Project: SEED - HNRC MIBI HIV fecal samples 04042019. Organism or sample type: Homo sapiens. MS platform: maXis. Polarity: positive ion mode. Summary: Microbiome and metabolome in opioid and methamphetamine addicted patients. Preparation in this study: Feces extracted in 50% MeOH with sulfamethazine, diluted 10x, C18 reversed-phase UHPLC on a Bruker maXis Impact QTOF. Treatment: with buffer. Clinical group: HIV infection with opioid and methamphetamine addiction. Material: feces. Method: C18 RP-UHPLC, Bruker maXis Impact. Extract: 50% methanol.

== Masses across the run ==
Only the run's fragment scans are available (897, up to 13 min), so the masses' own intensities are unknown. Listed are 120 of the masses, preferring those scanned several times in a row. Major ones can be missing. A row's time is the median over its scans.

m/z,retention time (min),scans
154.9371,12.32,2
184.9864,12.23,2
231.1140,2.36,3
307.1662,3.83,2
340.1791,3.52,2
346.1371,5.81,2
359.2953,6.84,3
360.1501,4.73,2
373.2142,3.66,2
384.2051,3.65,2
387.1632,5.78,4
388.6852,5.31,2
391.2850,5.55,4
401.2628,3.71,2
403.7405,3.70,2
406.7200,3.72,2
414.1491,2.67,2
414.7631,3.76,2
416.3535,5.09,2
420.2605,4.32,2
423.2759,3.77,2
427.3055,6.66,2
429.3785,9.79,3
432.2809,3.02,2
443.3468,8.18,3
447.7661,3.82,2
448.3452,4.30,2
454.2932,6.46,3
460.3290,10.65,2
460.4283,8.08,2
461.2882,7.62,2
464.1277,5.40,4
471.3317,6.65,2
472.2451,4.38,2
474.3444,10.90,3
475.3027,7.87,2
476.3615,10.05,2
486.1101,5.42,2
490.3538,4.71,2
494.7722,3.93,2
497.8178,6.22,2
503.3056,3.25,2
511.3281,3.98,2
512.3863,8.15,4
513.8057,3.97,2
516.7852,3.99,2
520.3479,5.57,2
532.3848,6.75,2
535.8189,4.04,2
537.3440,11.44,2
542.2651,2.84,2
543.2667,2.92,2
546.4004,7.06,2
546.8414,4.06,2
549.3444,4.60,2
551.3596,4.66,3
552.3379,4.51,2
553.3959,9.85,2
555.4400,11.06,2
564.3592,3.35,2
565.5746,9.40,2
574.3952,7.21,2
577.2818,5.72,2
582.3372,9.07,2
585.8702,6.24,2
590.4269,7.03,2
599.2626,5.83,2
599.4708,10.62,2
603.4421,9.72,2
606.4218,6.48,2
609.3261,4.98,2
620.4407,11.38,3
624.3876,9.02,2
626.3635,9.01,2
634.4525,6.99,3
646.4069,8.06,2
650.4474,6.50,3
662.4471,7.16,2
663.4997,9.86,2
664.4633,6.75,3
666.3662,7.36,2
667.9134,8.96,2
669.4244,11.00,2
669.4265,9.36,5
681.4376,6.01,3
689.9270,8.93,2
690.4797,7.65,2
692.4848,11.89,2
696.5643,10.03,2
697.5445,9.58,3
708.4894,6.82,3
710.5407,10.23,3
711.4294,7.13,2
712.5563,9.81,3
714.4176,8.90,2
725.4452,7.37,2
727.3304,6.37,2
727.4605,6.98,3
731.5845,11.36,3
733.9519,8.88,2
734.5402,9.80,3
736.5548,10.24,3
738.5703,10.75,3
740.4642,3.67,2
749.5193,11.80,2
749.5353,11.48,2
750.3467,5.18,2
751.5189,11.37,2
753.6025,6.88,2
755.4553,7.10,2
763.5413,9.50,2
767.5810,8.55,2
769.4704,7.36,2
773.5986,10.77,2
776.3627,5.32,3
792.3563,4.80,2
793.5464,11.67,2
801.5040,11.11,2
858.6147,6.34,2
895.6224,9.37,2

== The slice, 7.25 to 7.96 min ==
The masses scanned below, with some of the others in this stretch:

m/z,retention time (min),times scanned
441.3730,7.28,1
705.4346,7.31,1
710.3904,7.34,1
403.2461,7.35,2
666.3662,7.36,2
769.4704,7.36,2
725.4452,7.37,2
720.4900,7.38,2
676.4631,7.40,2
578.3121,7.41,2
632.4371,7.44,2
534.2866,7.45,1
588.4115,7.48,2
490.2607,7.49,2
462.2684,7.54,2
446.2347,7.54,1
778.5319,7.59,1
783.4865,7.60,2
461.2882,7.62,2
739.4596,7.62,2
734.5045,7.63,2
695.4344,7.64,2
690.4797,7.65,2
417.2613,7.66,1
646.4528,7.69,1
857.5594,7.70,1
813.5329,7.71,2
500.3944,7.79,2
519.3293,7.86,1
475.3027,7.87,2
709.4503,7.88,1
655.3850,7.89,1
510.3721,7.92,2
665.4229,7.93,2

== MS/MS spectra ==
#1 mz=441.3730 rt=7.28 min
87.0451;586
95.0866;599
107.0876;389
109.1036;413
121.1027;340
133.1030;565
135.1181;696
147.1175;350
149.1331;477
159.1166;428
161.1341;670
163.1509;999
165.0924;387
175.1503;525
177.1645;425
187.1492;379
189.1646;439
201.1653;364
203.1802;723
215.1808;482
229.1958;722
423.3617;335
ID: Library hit: Soyaspongenol C; C30H48O2; [M+H]+; CC1(C)C=CC2(C)CCC3(C)C(=CCC4C5(C)CCC(O)C(C)(CO)C5CCC43C)C2C1. Compound class: Lipids and lipid-like molecules > Prenol lipids.
Peak formulas, by exact mass:
  95.0866 C7H11+
  121.1027 C9H13+
  133.1030 C10H13+
  135.1181 C10H15+
  147.1175 C11H15+
  149.1331 C11H17+
  159.1166 C12H15+
  161.1341 C12H17+
  175.1503 C13H19+
  177.1645 C13H21+
  187.1492 C14H19+
  189.1646 C14H21+
  201.1653 C15H21+
  203.1802 C15H23+
  215.1808 C16H23+
  229.1958 C17H25+
  423.3617 C30H47O+ (H2O lost)

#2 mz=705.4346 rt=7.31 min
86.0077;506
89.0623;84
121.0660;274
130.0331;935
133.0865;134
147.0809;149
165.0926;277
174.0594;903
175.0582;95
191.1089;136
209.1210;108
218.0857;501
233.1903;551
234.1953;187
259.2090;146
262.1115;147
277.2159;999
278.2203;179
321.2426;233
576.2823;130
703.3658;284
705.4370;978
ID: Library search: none. No formula scored well.

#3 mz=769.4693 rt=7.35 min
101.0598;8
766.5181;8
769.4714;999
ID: Likely formula C39H70O13 ([M+Na]+, ion C39H70NaO13+). This ion alone may not settle the call.
Peak formulas, by exact mass:
  101.0598 C5H9O2+
  769.4714 C39H70NaO13+ precursor

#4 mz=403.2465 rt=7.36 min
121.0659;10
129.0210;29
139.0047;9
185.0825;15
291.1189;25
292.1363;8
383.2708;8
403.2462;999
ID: Ion formula probably C22H36NaO5+. This scan alone may not settle the call.

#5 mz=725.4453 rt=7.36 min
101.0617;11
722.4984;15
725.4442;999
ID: Composition C37H66NaO12+; not identified further. This ion alone may not settle the call.

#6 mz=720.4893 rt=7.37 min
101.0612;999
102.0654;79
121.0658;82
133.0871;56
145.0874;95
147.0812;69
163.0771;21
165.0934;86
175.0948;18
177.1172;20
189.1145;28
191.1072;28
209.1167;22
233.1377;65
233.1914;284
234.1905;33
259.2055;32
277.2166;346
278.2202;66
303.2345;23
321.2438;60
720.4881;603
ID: Likely formula C37H66O12 ([M+NH4]+, ion C37H70NO12+).
Chance of each structure for C37H66O12 [M+NH4]+:
  CCCCCCCCc1ccc(OCCOCCOCCOCCOCCOCCOCCOCCOCCOCCOC(=O)CC)cc1 (in silico) (16%)
  CCC(=O)OCCOCCOCCOCCOCCOCCOCCOCCOCCOCCOc1ccc(C(C)(C)CC(C)(C)C)cc1 (in silico) (6%)
  CCCCCCCCc1ccc(OCCOCCOCCOCCOCCOCCOCCOCCOCCOCCC(=O)OCC)cc1 (5%)
  other (73%)
Peak formulas, by exact mass:
  101.0612 C5H9O2+
  121.0658 C8H9O+
  133.0871 C6H13O3+
  145.0874 C7H13O3+
  147.0812 C10H11O+
  233.1914 C16H25O+
  277.2166 C18H29O2+
  321.2438 C20H33O3+
  720.4881 C37H70NO12+ precursor

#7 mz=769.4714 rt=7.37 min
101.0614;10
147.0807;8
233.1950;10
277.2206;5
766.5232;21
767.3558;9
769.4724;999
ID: Composition C39H70NaO13+; not identified further. This ion alone may not settle the call.

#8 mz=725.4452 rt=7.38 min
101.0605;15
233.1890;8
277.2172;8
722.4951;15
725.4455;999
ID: Elutes with scan 6, and together they fit one molecule, C37H66O12, as [M+NH4]+ there and [M+Na]+ here. So this ion is probably C37H66NaO12+.
Peak formulas, by exact mass:
  101.0605 C5H9O2+
  233.1890 C14H26NaO+
  725.4455 C37H66NaO12+ precursor

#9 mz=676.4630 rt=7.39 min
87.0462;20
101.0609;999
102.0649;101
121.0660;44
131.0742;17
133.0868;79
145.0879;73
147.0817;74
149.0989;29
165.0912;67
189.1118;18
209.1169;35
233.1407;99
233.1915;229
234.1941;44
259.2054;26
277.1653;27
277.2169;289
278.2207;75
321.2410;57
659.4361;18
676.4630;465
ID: Likely formula C35H62O11 ([M+NH4]+, ion C35H66NO11+). Likely class: Benzene and substituted derivatives.
Chance of each structure for C35H62O11 [M+NH4]+:
  CCC(=O)OCCOCCOCCOCCOCCOCCOCCOCCOCCOc1ccc(C(C)(C)CC(C)(C)C)cc1 (in silico) (11%)
  other (89%)
Peak formulas, by exact mass:
  101.0609 C5H9O2+
  121.0660 C8H9O+
  133.0868 C6H13O3+
  145.0879 C7H13O3+
  147.0817 C10H11O+
  165.0912 C10H13O2+
  233.1407 C11H21O5+
  233.1915 C16H25O+
  277.2169 C18H29O2+
  676.4630 C35H66NO11+ precursor

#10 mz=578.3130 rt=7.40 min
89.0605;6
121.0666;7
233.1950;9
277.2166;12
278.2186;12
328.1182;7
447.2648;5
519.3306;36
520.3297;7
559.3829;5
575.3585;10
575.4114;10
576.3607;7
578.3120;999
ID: Ion formula probably C29H49NNaO7S+. This ion alone may not settle the call.
Peak formulas, by exact mass:
  121.0666 C8H9O+
  233.1950 C13H29OS+
  278.2186 C14H32NO2S+
  519.3306 C28H48NaO7+ (CHNS lost)
  578.3120 C29H49NNaO7S+ precursor

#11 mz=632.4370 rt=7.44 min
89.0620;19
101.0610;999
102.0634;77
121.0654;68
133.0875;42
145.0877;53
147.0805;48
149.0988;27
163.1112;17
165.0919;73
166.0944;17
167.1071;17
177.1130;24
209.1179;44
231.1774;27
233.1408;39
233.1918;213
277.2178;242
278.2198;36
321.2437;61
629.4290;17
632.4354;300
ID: Likely formula C33H58O10 ([M+NH4]+, ion C33H62NO10+).
Chance of each structure for C33H58O10 [M+NH4]+:
  CCC(=O)OCCOCCOCCOCCOCCOCCOCCOCCOc1ccc(C(C)(C)CC(C)(C)C)cc1 (in silico) (8%)
  CCCCCCCCc1ccc(OCCOCCOCCOCCOCCOCCOCCOCCC(=O)OCC)cc1 (3%)
  other (89%)
Peak formulas, by exact mass:
  101.0610 C5H9O2+
  121.0654 C8H9O+
  133.0875 C6H13O3+
  145.0877 C7H13O3+
  147.0805 C10H11O+
  165.0919 C10H13O2+
  209.1179 C12H17O3+
  233.1918 C16H25O+
  277.2178 C18H29O2+
  321.2437 C20H33O3+
  632.4354 C33H62NO10+ precursor

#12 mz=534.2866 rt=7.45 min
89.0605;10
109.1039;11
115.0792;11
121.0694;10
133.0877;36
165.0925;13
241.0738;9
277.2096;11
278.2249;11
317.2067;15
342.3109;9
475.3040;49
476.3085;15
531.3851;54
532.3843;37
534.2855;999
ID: Ion formula probably C27H45NNaO6S+. This scan alone may not settle the call.

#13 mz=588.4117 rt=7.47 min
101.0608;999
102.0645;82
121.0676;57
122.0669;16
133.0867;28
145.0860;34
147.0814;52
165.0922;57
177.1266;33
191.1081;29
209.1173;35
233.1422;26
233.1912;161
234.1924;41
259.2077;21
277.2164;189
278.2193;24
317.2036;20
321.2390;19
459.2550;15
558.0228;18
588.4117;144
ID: Likely formula C31H54O9 ([M+NH4]+, ion C31H58NO9+).
Chance of each structure for C31H54O9 [M+NH4]+:
  CCCCCCCCc1ccc(OCCOCCOCCOCCOCCOCCOCCOC(=O)CC)cc1 (in silico) (18%)
  CCCCCCCCc1ccc(OCCOCCOCCOCCOCCOCCOCCC(=O)OCC)cc1 (5%)
  CCC(=O)OCCOCCOCCOCCOCCOCCOCCOc1ccc(C(C)(C)CC(C)(C)C)cc1 (in silico) (3%)
  other (74%)
Peak formulas, by exact mass:
  101.0608 C5H9O2+
  147.0814 C10H11O+
  165.0922 C10H13O2+
  233.1912 C16H25O+
  277.2164 C18H29O2+
  588.4117 C31H58NO9+ precursor

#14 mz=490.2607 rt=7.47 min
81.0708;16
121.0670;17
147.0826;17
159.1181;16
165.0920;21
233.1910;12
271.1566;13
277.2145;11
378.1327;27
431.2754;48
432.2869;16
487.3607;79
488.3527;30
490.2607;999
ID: Ion formula probably C25H41NNaO5S+. This ion alone may not settle the call.

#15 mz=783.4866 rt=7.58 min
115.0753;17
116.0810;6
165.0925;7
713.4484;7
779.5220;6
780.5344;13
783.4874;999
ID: Likely formula C40H72O13 ([M+Na]+, ion C40H72NaO13+). This ion alone may not settle the call.
Peak formulas, by exact mass:
  115.0753 C6H11O2+
  165.0925 C10H13O2+
  783.4874 C40H72NaO13+ precursor

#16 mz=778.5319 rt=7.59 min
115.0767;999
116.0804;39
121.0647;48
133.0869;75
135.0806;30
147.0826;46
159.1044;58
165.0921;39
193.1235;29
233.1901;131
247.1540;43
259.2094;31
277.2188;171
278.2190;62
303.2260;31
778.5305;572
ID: Comes out with scan 15, and together they fit one molecule, C40H72O13, as [M+Na]+ there and [M+NH4]+ here. The ion is then C40H76NO13+.
Chance of each structure for C40H72O13 [M+NH4]+:
  CCCCCCCCc1ccc(OCCOCCOCCOCCOCCOCCOCCOCCOCCOCCOCCOC(=O)CCC)cc1 (48%)
  CCCC(=O)OCCOCCOCCOCCOCCOCCOCCOCCOCCOCCOCCOc1ccc(C(C)(C)CC(C)(C)C)cc1 (in silico) (5%)
  other (47%)
Peak formulas, by exact mass:
  115.0767 C6H11O2+
  121.0647 C8H9O+
  133.0869 C6H13O3+
  147.0826 C10H11O+
  233.1901 C16H25O+
  247.1540 C12H23O5+
  277.2188 C18H29O2+
  778.5305 C40H76NO13+ precursor

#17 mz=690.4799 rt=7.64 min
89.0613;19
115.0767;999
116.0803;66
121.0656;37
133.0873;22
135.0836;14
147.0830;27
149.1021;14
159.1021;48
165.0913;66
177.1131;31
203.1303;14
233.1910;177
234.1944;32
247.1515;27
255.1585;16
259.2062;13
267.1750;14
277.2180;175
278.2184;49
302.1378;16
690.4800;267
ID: [M+NH4]+ of C36H64O11; best candidate, uncertain: CCCCCCCCc1ccc(OCCOCCOCCOCCOCCOCCOCCOCCOCCOC(=O)CCC)cc1.
Chance of each structure:
  CCCCCCCCc1ccc(OCCOCCOCCOCCOCCOCCOCCOCCOCCOC(=O)CCC)cc1 as [M+NH4]+ (61%)
  C=COCCOCCOCCOCCOCCOCCOCCOCCOCCOCCOc1ccc(CCCCCCCC)cc1 as [M+NH4]+ (6%)
  CCCCCCCCc1ccc(OCCOCCOCCOCCOCCOCCOCCOCCOCCOCCOCCN)cc1 as [M+H]+ (5%)
  other (28%)
Peak formulas, by exact mass:
  115.0767 C6H11O2+
  159.1021 C8H15O3+
  165.0913 C10H13O2+
  233.1910 C16H25O+
  277.2180 C18H29O2+
  690.4800 C36H68NO11+ precursor

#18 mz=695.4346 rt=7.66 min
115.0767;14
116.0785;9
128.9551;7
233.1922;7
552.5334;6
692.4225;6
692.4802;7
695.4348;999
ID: Comes out with scan 17, and the two masses fit one molecule, C36H64O11, as [M+NH4]+ there and [M+Na]+ here. So this ion is probably C36H64NaO11+.

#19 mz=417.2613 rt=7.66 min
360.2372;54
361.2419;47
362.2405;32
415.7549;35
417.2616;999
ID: Ion formula probably C23H38NaO5+.

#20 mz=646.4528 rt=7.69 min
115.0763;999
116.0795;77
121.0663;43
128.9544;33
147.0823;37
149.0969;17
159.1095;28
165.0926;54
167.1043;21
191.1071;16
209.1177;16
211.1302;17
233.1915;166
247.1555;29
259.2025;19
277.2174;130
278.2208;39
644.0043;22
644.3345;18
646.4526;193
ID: [M+NH4]+ of C34H60O10; best candidate, uncertain: CCCCCCCCc1ccc(OCCOCCOCCOCCOCCOCCOCCOCCOC(=O)CCC)cc1. Likely class: Benzene and substituted derivatives.
Chance of each structure:
  CCCCCCCCc1ccc(OCCOCCOCCOCCOCCOCCOCCOCCOC(=O)CCC)cc1 as [M+NH4]+ (69%)
  CCCCCCCCc1ccc(OCCOCCOCCOCCOCCOCCOCCOCCOCCOCCN)cc1 as [M+H]+ (5%)
  C=COCCOCCOCCOCCOCCOCCOCCOCCOCCOc1ccc(CCCCCCCC)cc1 as [M+NH4]+ (5%)
  other (21%)
Peak formulas, by exact mass:
  115.0763 C6H11O2+
  121.0663 C8H9O+
  165.0926 C10H13O2+
  233.1915 C16H25O+
  277.2174 C18H29O2+
  646.4526 C34H64NO10+ precursor

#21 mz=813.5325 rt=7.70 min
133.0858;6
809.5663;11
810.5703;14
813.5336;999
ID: Composition C42H78NaO13+; not identified further. This ion alone may not settle the call.

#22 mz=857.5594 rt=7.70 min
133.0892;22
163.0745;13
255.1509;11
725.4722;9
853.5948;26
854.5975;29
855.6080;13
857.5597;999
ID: Ion formula probably C44H82NaO14+. This ion alone may not settle the call.

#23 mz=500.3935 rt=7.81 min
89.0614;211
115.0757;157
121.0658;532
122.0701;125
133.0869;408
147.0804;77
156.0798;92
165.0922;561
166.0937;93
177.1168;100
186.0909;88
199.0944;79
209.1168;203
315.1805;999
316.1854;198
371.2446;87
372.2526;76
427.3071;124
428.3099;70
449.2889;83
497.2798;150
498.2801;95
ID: Likely formula C28H50O6 ([M+NH4]+, ion C28H54NO6+). Likely class: Benzene and substituted derivatives.
Chance of each structure for C28H50O6 [M+NH4]+:
  CC(C)(C)CC(C)(C)c1ccc(OCCOCCOCCOCCOCCOC(C)(C)C)cc1 (in silico) (19%)
  other (81%)
Peak formulas, by exact mass:
  115.0757 C6H11O2+
  121.0658 C8H9O+
  147.0804 C10H11O+
  165.0922 C10H13O2+
  315.1805 C16H27O6+
  371.2446 C20H35O6+
  427.3071 C24H43O6+ (C4H11N lost)

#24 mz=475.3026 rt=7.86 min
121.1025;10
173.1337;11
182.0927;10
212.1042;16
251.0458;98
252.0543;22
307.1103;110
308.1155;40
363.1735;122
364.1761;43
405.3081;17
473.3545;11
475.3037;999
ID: Likely formula C28H43O4P ([M+H]+, ion C28H44O4P+). Likely class: Organic phosphoric acids and derivatives.
Peak formulas, by exact mass:
  121.1025 C9H13+
  173.1337 C13H17+
  252.0543 C12H13O4P+•
  307.1103 C16H20O4P+
  363.1735 C20H28O4P+
  475.3037 C28H44O4P+ precursor

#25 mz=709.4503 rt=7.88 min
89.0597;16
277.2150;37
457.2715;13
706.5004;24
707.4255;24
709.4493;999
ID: Composition C37H66NaO11+; not identified further. This ion alone may not settle the call.

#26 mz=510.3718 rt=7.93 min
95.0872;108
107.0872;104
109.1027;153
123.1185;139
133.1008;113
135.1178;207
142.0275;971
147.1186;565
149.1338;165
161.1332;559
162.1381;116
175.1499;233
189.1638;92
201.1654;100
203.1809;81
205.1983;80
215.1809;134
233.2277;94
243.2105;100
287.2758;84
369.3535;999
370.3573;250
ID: [M+H]+ of C29H52NO4P; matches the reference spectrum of CC(C)CCCC(C)C1CCC2C3CC=C4CC(OP(=O)(O)OCCN)CCC4(C)C3CCC12C.
Peak formulas, by exact mass:
  95.0872 C7H11+
  107.0872 C8H11+
  109.1027 C8H13+
  123.1185 C9H15+
  133.1008 C10H13+
  135.1178 C10H15+
  142.0275 C2H9NO4P+
  147.1186 C11H15+
  149.1338 C11H17+
  161.1332 C12H17+
  175.1499 C13H19+
  189.1638 C14H21+
  201.1654 C15H21+
  203.1809 C15H23+
  215.1809 C16H23+
  233.2277 C17H29+
  243.2105 C18H27+
  287.2758 C21H35+
  369.3535 C27H45+

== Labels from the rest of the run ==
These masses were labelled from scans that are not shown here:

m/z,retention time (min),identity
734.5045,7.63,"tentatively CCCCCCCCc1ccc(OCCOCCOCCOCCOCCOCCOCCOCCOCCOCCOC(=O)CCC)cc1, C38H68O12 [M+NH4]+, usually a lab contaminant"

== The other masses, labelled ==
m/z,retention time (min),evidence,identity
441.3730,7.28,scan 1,"putatively Soyaspongenol C, C30H48O2 [M+H]+"
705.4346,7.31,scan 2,not assigned
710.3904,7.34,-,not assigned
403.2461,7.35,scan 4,tentatively C22H36NaO5+
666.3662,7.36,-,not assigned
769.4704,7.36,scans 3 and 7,probably C39H70O13 [M+Na]+
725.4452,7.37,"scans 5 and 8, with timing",probably [M+Na]+ of the molecule that gives 720.4900 (C37H66O12)
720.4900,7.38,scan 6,probably C37H66O12 [M+NH4]+
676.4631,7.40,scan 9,probably C35H62O11 [M+NH4]+
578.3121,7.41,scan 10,tentatively C29H49NNaO7S+
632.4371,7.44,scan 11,probably C33H58O10 [M+NH4]+
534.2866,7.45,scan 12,tentatively C27H45NNaO6S+
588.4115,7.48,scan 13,probably C31H54O9 [M+NH4]+
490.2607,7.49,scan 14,tentatively C25H41NNaO5S+
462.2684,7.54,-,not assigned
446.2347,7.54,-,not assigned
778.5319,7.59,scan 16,probably C40H72O13 [M+NH4]+
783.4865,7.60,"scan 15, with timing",probably [M+Na]+ of the molecule that gives 778.5319 (C40H72O13)
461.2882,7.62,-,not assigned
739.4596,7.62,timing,"probably [M+Na]+ of the molecule that gives 734.5045 (C38H68O12), usually a lab contaminant"
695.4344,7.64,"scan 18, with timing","probably [M+Na]+ of the molecule that gives 690.4797 (C36H64O11), usually a lab contaminant"
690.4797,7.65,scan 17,"tentatively CCCCCCCCc1ccc(OCCOCCOCCOCCOCCOCCOCCOCCOCCOC(=O)CCC)cc1, C36H64O11 [M+NH4]+, usually a lab contaminant"
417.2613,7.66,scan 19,tentatively C23H38NaO5+
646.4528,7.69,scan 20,"tentatively CCCCCCCCc1ccc(OCCOCCOCCOCCOCCOCCOCCOCCOC(=O)CCC)cc1, C34H60O10 [M+NH4]+, usually a lab contaminant"
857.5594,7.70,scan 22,tentatively C44H82NaO14+
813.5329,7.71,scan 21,probably C42H78NaO13+
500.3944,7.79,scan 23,probably C28H50O6 [M+NH4]+
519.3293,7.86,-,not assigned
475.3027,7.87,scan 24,probably C28H43O4P [M+H]+
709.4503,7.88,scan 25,probably C37H66NaO11+
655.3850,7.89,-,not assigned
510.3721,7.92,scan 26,"putatively CC(C)CCCC(C)C1CCC2C3CC=C4CC(OP(=O)(O)OCCN)CCC4(C)C3CCC12C, C29H52NO4P [M+H]+"
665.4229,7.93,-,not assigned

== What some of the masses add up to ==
- At 7.38 min, 2 masses probably come from one molecule, C37H66O12: 720.4900 [M+NH4]+ and 725.4452 [M+Na]+.
- At 7.59 min, 2 masses probably come from one molecule, C40H72O13: 778.5319 [M+NH4]+ and 783.4865 [M+Na]+.
- At 7.63 min, 2 masses probably come from one molecule, tentatively CCCCCCCCc1ccc(OCCOCCOCCOCCOCCOCCOCCOCCOCCOCCOC(=O)CCC)cc1 (C38H68O12), usually a lab contaminant: 734.5045 [M+NH4]+ and 739.4596 [M+Na]+.
- At 7.65 min, 2 masses probably come from one molecule, tentatively CCCCCCCCc1ccc(OCCOCCOCCOCCOCCOCCOCCOCCOCCOC(=O)CCC)cc1 (C36H64O11), usually a lab contaminant: 690.4797 [M+NH4]+ and 695.4344 [M+Na]+.